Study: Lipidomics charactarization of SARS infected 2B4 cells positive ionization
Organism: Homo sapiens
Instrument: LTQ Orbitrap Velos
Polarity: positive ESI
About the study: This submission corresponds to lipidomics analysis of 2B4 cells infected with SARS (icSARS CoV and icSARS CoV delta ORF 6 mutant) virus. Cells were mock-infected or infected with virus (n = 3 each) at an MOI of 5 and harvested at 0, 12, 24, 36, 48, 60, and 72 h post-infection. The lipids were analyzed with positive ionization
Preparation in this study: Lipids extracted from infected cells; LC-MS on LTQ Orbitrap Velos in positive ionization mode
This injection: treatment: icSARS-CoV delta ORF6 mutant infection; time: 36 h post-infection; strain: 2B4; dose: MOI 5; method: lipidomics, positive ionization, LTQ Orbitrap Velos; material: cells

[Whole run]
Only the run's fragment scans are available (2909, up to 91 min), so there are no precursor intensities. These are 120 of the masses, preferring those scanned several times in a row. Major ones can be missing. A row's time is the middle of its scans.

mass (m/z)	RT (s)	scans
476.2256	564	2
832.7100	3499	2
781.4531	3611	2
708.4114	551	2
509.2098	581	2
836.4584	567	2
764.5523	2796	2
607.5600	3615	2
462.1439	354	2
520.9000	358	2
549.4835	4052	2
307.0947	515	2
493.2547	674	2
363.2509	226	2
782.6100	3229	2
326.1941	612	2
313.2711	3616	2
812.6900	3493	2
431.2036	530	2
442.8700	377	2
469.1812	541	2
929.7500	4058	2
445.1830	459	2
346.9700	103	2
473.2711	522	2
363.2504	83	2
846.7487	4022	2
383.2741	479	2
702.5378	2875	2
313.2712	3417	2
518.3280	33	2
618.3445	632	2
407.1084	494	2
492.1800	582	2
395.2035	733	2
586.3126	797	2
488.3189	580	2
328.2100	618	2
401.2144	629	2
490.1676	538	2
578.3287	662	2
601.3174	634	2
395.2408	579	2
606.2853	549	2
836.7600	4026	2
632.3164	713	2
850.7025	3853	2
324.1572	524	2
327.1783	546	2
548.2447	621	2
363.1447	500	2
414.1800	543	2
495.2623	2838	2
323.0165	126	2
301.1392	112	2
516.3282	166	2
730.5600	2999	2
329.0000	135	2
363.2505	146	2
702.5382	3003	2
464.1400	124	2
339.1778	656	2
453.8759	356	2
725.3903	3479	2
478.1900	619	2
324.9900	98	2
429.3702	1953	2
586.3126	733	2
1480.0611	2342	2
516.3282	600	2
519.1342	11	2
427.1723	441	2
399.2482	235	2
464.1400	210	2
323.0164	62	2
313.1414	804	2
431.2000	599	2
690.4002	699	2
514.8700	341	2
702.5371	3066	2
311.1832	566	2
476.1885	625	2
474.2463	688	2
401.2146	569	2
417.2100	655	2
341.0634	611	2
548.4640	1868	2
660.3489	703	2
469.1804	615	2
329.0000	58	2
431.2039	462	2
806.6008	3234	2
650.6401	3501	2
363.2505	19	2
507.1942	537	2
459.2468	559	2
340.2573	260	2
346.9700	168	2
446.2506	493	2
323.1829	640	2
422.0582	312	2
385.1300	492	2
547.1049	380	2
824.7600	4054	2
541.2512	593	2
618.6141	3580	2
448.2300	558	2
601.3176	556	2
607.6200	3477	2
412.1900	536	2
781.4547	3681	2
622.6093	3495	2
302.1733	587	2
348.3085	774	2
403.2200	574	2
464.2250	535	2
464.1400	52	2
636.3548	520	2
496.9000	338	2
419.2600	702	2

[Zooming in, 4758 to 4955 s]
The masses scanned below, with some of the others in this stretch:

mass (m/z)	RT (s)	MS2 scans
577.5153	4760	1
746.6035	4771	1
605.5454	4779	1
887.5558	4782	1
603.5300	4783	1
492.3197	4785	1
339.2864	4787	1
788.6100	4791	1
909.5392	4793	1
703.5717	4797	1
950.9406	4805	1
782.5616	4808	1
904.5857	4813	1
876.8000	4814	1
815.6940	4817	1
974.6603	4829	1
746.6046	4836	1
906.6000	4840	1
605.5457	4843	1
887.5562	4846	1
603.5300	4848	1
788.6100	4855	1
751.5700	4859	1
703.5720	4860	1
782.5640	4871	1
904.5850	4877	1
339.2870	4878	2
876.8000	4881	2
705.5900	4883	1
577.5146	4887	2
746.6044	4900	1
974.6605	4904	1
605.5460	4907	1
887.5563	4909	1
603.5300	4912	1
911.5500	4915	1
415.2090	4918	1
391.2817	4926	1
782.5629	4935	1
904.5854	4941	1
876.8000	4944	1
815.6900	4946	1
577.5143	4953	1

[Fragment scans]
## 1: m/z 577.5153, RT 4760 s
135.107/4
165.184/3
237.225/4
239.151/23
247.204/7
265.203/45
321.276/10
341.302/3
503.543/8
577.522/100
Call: Best ion formula, uncertain: C37H69O4+. A better scan would help confirm this.

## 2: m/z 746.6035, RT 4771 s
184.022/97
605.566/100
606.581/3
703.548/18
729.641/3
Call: Candidate ion formulas, none certain: C42H85NO7P+, score 0.59. If right, neutral C42H84NO7P, [M+H]+.

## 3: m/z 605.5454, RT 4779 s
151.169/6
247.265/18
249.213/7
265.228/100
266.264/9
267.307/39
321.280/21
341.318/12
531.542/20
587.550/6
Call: Best ion formula, uncertain: C39H73O4+. A better scan would help confirm this.

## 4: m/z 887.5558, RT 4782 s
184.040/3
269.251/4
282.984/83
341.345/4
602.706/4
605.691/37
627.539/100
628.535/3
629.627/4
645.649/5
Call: Tentatively the lipid PI 38:4 (C47H83O13P, [M+H]+). Estimated probability 0.60.

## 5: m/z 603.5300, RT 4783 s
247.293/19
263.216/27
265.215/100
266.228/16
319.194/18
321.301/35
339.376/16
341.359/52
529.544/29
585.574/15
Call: Best ion formula, uncertain: C39H71O4+. A better scan would help confirm this.

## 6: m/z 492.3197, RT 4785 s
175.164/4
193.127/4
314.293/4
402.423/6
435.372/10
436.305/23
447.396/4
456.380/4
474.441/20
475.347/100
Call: Best ion formula, uncertain: C28H47NO4P+. Another ion of the same compound would help confirm this. Much of the strong signal is not assigned to this ion.

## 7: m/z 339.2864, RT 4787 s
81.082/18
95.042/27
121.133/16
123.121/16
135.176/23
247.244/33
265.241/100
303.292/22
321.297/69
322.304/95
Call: Best ion formula, uncertain: C21H39O3+. A better scan would help confirm this. Much of the strong signal is not assigned to this ion.

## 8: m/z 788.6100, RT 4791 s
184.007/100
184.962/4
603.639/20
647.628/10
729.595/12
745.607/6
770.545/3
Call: Best ion formula, uncertain: C44H87NO8P+. A better scan would help confirm this.

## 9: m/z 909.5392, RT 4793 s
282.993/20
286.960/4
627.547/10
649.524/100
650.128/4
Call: Tentatively the lipid PI 40:7 (C49H81O13P, [M+H]+). Estimated probability 0.63.

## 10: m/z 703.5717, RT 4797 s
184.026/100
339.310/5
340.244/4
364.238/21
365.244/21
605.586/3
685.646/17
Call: Candidate ion formulas, none certain: C39H80N2O6P+, score 0.09.

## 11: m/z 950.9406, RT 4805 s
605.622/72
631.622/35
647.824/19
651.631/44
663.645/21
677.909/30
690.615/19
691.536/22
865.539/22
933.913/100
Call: Best ion formula, uncertain: C61H124NO5+.

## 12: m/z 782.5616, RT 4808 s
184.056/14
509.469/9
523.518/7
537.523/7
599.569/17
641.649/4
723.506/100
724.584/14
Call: Best ion formula, uncertain: C44H81NO8P+. A better scan would help confirm this. Much of the strong signal is not assigned to this ion.

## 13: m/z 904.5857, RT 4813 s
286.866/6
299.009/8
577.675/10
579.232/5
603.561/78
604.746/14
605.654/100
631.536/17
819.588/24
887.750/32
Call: Best ion formula, uncertain: C47H87NO13P+.

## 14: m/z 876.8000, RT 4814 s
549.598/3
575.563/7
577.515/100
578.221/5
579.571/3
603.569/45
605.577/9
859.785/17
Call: Best ion formula, uncertain: C55H106NO6+.
Annotated peaks: 577.515 C37H69O4+; 603.569 C40H75O3+; 605.577 C40H77O3+

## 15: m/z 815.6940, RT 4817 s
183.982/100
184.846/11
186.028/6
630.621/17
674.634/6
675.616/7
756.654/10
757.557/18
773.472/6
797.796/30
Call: Best ion formula, uncertain: C47H96N2O6P+. A better scan would help confirm this. Much of the strong signal is not assigned to this ion.

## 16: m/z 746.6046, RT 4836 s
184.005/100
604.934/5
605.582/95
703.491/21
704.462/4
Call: Candidate ion formulas, none certain: C42H85NO7P+, score 0.42. Mass differences fit C2H8NO4P to 605.582.

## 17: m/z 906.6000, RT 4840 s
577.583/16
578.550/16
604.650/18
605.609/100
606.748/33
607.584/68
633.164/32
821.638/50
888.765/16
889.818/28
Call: Best ion formula, uncertain: C47H87NO13P+. What was isolated is the M+2 isotope of that ion. Estimated probability 0.52.

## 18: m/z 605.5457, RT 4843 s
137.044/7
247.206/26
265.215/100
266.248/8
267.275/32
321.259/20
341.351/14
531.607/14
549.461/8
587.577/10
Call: Best ion formula, uncertain: C39H73O4+. Estimated probability 0.61.
Annotated peaks: 247.206 C17H27O+; 265.215 C17H29O2+; 321.259 C24H33+

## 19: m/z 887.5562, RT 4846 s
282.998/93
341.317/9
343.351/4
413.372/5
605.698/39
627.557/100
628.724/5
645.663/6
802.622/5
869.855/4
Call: Tentatively the lipid PI 38:4 (C47H83O13P, [M+H]+). A better scan would help confirm this. Estimated probability 0.68.
Annotated peaks: 341.317 C25H41+; 413.372 C29H49O+

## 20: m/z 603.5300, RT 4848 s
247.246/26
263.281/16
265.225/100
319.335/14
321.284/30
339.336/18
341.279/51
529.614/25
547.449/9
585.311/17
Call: Best ion formula, uncertain: C39H71O4+. A better scan would help confirm this. Much of the strong signal is not assigned to this ion.

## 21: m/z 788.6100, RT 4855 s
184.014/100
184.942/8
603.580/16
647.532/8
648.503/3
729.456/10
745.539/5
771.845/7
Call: Tentatively the lipid PC 36:1 (C44H86NO8P, [M+H]+). A better scan would help confirm this. Estimated probability 0.64.
Annotated peaks: 184.014 C7H7NO3P+; 603.580 C37H80O3P+; 647.532 C37H76O6P+

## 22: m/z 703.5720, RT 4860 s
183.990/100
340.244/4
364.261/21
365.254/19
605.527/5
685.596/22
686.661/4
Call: Candidate ion formulas, none certain: C39H80N2O6P+, score 0.10.

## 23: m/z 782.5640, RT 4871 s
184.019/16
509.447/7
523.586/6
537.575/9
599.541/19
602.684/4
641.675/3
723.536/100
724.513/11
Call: Probably PC 34:1, C42H82NO8P, as [M+Na]+. A better scan would help confirm this. Estimated probability 0.89.
Annotated peaks: 184.019 C5H7NNaO5+; 599.541 C40H71O3+; 723.536 C42H76O7P+; 724.513 C39H76NNaO7P+ loss of C3H6O

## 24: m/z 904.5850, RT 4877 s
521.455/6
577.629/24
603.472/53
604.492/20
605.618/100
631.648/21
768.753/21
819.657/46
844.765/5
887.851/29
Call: Tentatively the lipid PI 38:4 (C47H83O13P, [M+NH4]+). Estimated probability 0.58.
Annotated peaks: 521.455 C33H61O4+; 577.629 C40H81O+; 603.472 C34H68O6P+; 604.492 C37H66NO5+

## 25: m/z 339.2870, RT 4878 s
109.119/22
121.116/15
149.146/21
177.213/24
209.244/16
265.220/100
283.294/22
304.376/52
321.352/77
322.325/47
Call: Best ion formula, uncertain: C21H39O3+. A better scan would help confirm this. Much of the strong signal is not assigned to this ion.

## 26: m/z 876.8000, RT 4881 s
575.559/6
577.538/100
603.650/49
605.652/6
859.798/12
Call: Best ion formula, uncertain: C55H106NO6+. A better scan would help confirm this. Estimated probability 0.78.

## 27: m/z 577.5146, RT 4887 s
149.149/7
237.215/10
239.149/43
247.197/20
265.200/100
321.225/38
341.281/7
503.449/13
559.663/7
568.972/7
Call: Best ion formula, uncertain: C37H69O4+. A better scan would help confirm this.

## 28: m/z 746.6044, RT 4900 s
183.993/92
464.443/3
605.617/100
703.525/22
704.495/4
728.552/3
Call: Candidate ion formulas, none certain: C42H85NO7P+, score 0.29.

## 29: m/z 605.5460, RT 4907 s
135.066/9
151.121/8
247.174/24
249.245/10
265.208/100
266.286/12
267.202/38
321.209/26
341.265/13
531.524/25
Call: Best ion formula, uncertain: C39H73O4+. A better scan would help confirm this.

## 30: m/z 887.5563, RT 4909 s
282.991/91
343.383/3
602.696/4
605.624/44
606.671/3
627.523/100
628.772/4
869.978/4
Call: Tentatively the lipid PI 38:4 (C47H83O13P, [M+H]+). Estimated probability 0.58.
Annotated peaks: 605.624 C41H81O2+

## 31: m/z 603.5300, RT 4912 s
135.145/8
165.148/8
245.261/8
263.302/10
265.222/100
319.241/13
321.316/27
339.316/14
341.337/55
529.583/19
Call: The ion is C39H71O4+. A better scan would help confirm this.

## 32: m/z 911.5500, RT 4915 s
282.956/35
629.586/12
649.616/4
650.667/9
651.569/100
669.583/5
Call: Probably PI 38:3, C47H85O13P, as [M+Na]+. A better scan would help confirm this. Estimated probability 0.84.

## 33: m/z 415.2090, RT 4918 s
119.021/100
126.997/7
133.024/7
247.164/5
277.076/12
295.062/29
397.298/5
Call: Best ion formula, uncertain: C24H31O6+. A better scan would help confirm this. Much of the strong signal is not assigned to this ion.

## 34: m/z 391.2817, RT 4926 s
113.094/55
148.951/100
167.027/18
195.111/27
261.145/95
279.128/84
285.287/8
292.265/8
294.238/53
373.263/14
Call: Best ion formula, uncertain: C24H39O4+. A better scan would help confirm this. Much of the strong signal is not assigned to this ion.

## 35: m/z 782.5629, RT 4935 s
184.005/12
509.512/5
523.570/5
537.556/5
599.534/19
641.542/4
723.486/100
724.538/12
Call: Tentatively the lipid PC O-34:2;O (C42H82NO8P, [M+Na]+). Estimated probability 0.58.
Annotated peaks: 537.556 C36H73O2+; 723.486 C39H73NaO8P+ loss of C3H9N

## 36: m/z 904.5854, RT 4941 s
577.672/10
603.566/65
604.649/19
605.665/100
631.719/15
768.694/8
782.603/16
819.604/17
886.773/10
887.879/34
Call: Best ion formula, uncertain: C47H87NO13P+.

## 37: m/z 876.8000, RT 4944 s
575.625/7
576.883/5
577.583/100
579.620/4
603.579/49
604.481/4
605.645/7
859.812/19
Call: Best ion formula, uncertain: C55H106NO6+.
Annotated peaks: 577.583 C39H77O2+

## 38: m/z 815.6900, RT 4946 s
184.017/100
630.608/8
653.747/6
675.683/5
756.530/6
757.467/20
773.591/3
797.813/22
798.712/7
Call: Best ion formula, uncertain: C47H96N2O6P+. A better scan would help confirm this.

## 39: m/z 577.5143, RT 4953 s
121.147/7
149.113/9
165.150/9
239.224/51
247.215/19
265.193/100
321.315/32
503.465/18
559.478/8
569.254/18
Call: C37H69O4+; most likely C37H70O5 as [M+H-H2O]+. No structure assigned. Estimated probability 0.85. Likely class: Glycerolipids. A better scan would help confirm this.
Annotated peaks: 265.193 C20H25+; 321.315 C22H41O+

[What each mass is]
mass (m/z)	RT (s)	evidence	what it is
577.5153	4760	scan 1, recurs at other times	tentatively C37H69O4+ (perhaps background, or a peak's tail)
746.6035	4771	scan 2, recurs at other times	unknown (perhaps background, or a peak's tail)
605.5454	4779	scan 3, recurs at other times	tentatively C39H73O4+ (perhaps background, or a peak's tail)
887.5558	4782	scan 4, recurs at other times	tentatively PI 38:4, C47H83O13P [M+H]+ (perhaps background, or a peak's tail)
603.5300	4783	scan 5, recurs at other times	tentatively C39H71O4+ (perhaps background, or a peak's tail)
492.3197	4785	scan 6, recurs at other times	tentatively C28H47NO4P+ (the spectrum may be mixed) (perhaps background, or a peak's tail)
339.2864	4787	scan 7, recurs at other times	tentatively C21H39O3+ (the spectrum may be mixed) (perhaps background, or a peak's tail)
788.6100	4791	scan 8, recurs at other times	tentatively C44H87NO8P+ (perhaps background, or a peak's tail)
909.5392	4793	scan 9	tentatively PI 40:7, C49H81O13P [M+H]+
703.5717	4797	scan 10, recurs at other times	unknown (perhaps background, or a peak's tail)
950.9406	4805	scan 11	tentatively C61H124NO5+
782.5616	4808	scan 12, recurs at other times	tentatively C44H81NO8P+ (the spectrum may be mixed) (perhaps background, or a peak's tail)
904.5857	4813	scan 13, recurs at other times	tentatively C47H87NO13P+ (perhaps background, or a peak's tail)
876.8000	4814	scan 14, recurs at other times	tentatively C55H106NO6+ (perhaps background, or a peak's tail)
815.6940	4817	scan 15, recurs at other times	tentatively C47H96N2O6P+ (the spectrum may be mixed) (perhaps background, or a peak's tail)
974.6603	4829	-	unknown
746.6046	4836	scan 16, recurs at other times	unknown (perhaps background, or a peak's tail)
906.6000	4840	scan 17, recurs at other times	perhaps an isotope peak of C47H87NO13P+ (perhaps background, or a peak's tail)
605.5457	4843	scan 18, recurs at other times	tentatively C39H73O4+ (perhaps background, or a peak's tail)
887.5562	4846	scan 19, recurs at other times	tentatively PI 38:4, C47H83O13P [M+H]+ (perhaps background, or a peak's tail)
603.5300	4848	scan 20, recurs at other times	tentatively C39H71O4+ (the spectrum may be mixed) (perhaps background, or a peak's tail)
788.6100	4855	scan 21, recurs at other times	tentatively PC 36:1, C44H86NO8P [M+H]+ (perhaps background, or a peak's tail)
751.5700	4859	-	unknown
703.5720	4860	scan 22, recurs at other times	unknown (perhaps background, or a peak's tail)
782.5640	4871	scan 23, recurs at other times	likely PC 34:1, C42H82NO8P [M+Na]+ (perhaps background, or a peak's tail)
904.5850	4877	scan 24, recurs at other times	tentatively PI 38:4, C47H83O13P [M+NH4]+ (perhaps background, or a peak's tail)
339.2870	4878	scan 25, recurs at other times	tentatively C21H39O3+ (the spectrum may be mixed) (perhaps background, or a peak's tail)
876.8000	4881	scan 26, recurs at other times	tentatively C55H106NO6+ (perhaps background, or a peak's tail)
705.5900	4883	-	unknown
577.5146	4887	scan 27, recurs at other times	tentatively C37H69O4+ (perhaps background, or a peak's tail)
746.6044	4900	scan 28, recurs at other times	unknown (perhaps background, or a peak's tail)
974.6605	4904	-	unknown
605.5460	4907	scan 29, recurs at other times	tentatively C39H73O4+ (perhaps background, or a peak's tail)
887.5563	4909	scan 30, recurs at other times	tentatively PI 38:4, C47H83O13P [M+H]+ (perhaps background, or a peak's tail)
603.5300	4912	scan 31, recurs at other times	probably C39H71O4+ (perhaps background, or a peak's tail)
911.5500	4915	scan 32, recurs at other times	likely PI 38:3, C47H85O13P [M+Na]+ (perhaps background, or a peak's tail)
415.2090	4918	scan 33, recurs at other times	tentatively C24H31O6+ (the spectrum may be mixed) (perhaps background, or a peak's tail)
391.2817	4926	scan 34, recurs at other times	tentatively C24H39O4+ (the spectrum may be mixed) (perhaps background, or a peak's tail)
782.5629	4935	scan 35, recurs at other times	tentatively PC O-34:2;O, C42H82NO8P [M+Na]+ (perhaps background, or a peak's tail)
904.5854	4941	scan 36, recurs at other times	tentatively C47H87NO13P+ (perhaps background, or a peak's tail)
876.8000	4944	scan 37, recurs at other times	tentatively C55H106NO6+ (perhaps background, or a peak's tail)
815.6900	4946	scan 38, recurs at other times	tentatively C47H96N2O6P+ (perhaps background, or a peak's tail)
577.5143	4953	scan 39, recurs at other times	probably C37H70O5 [M+H-H2O]+ (perhaps background, or a peak's tail)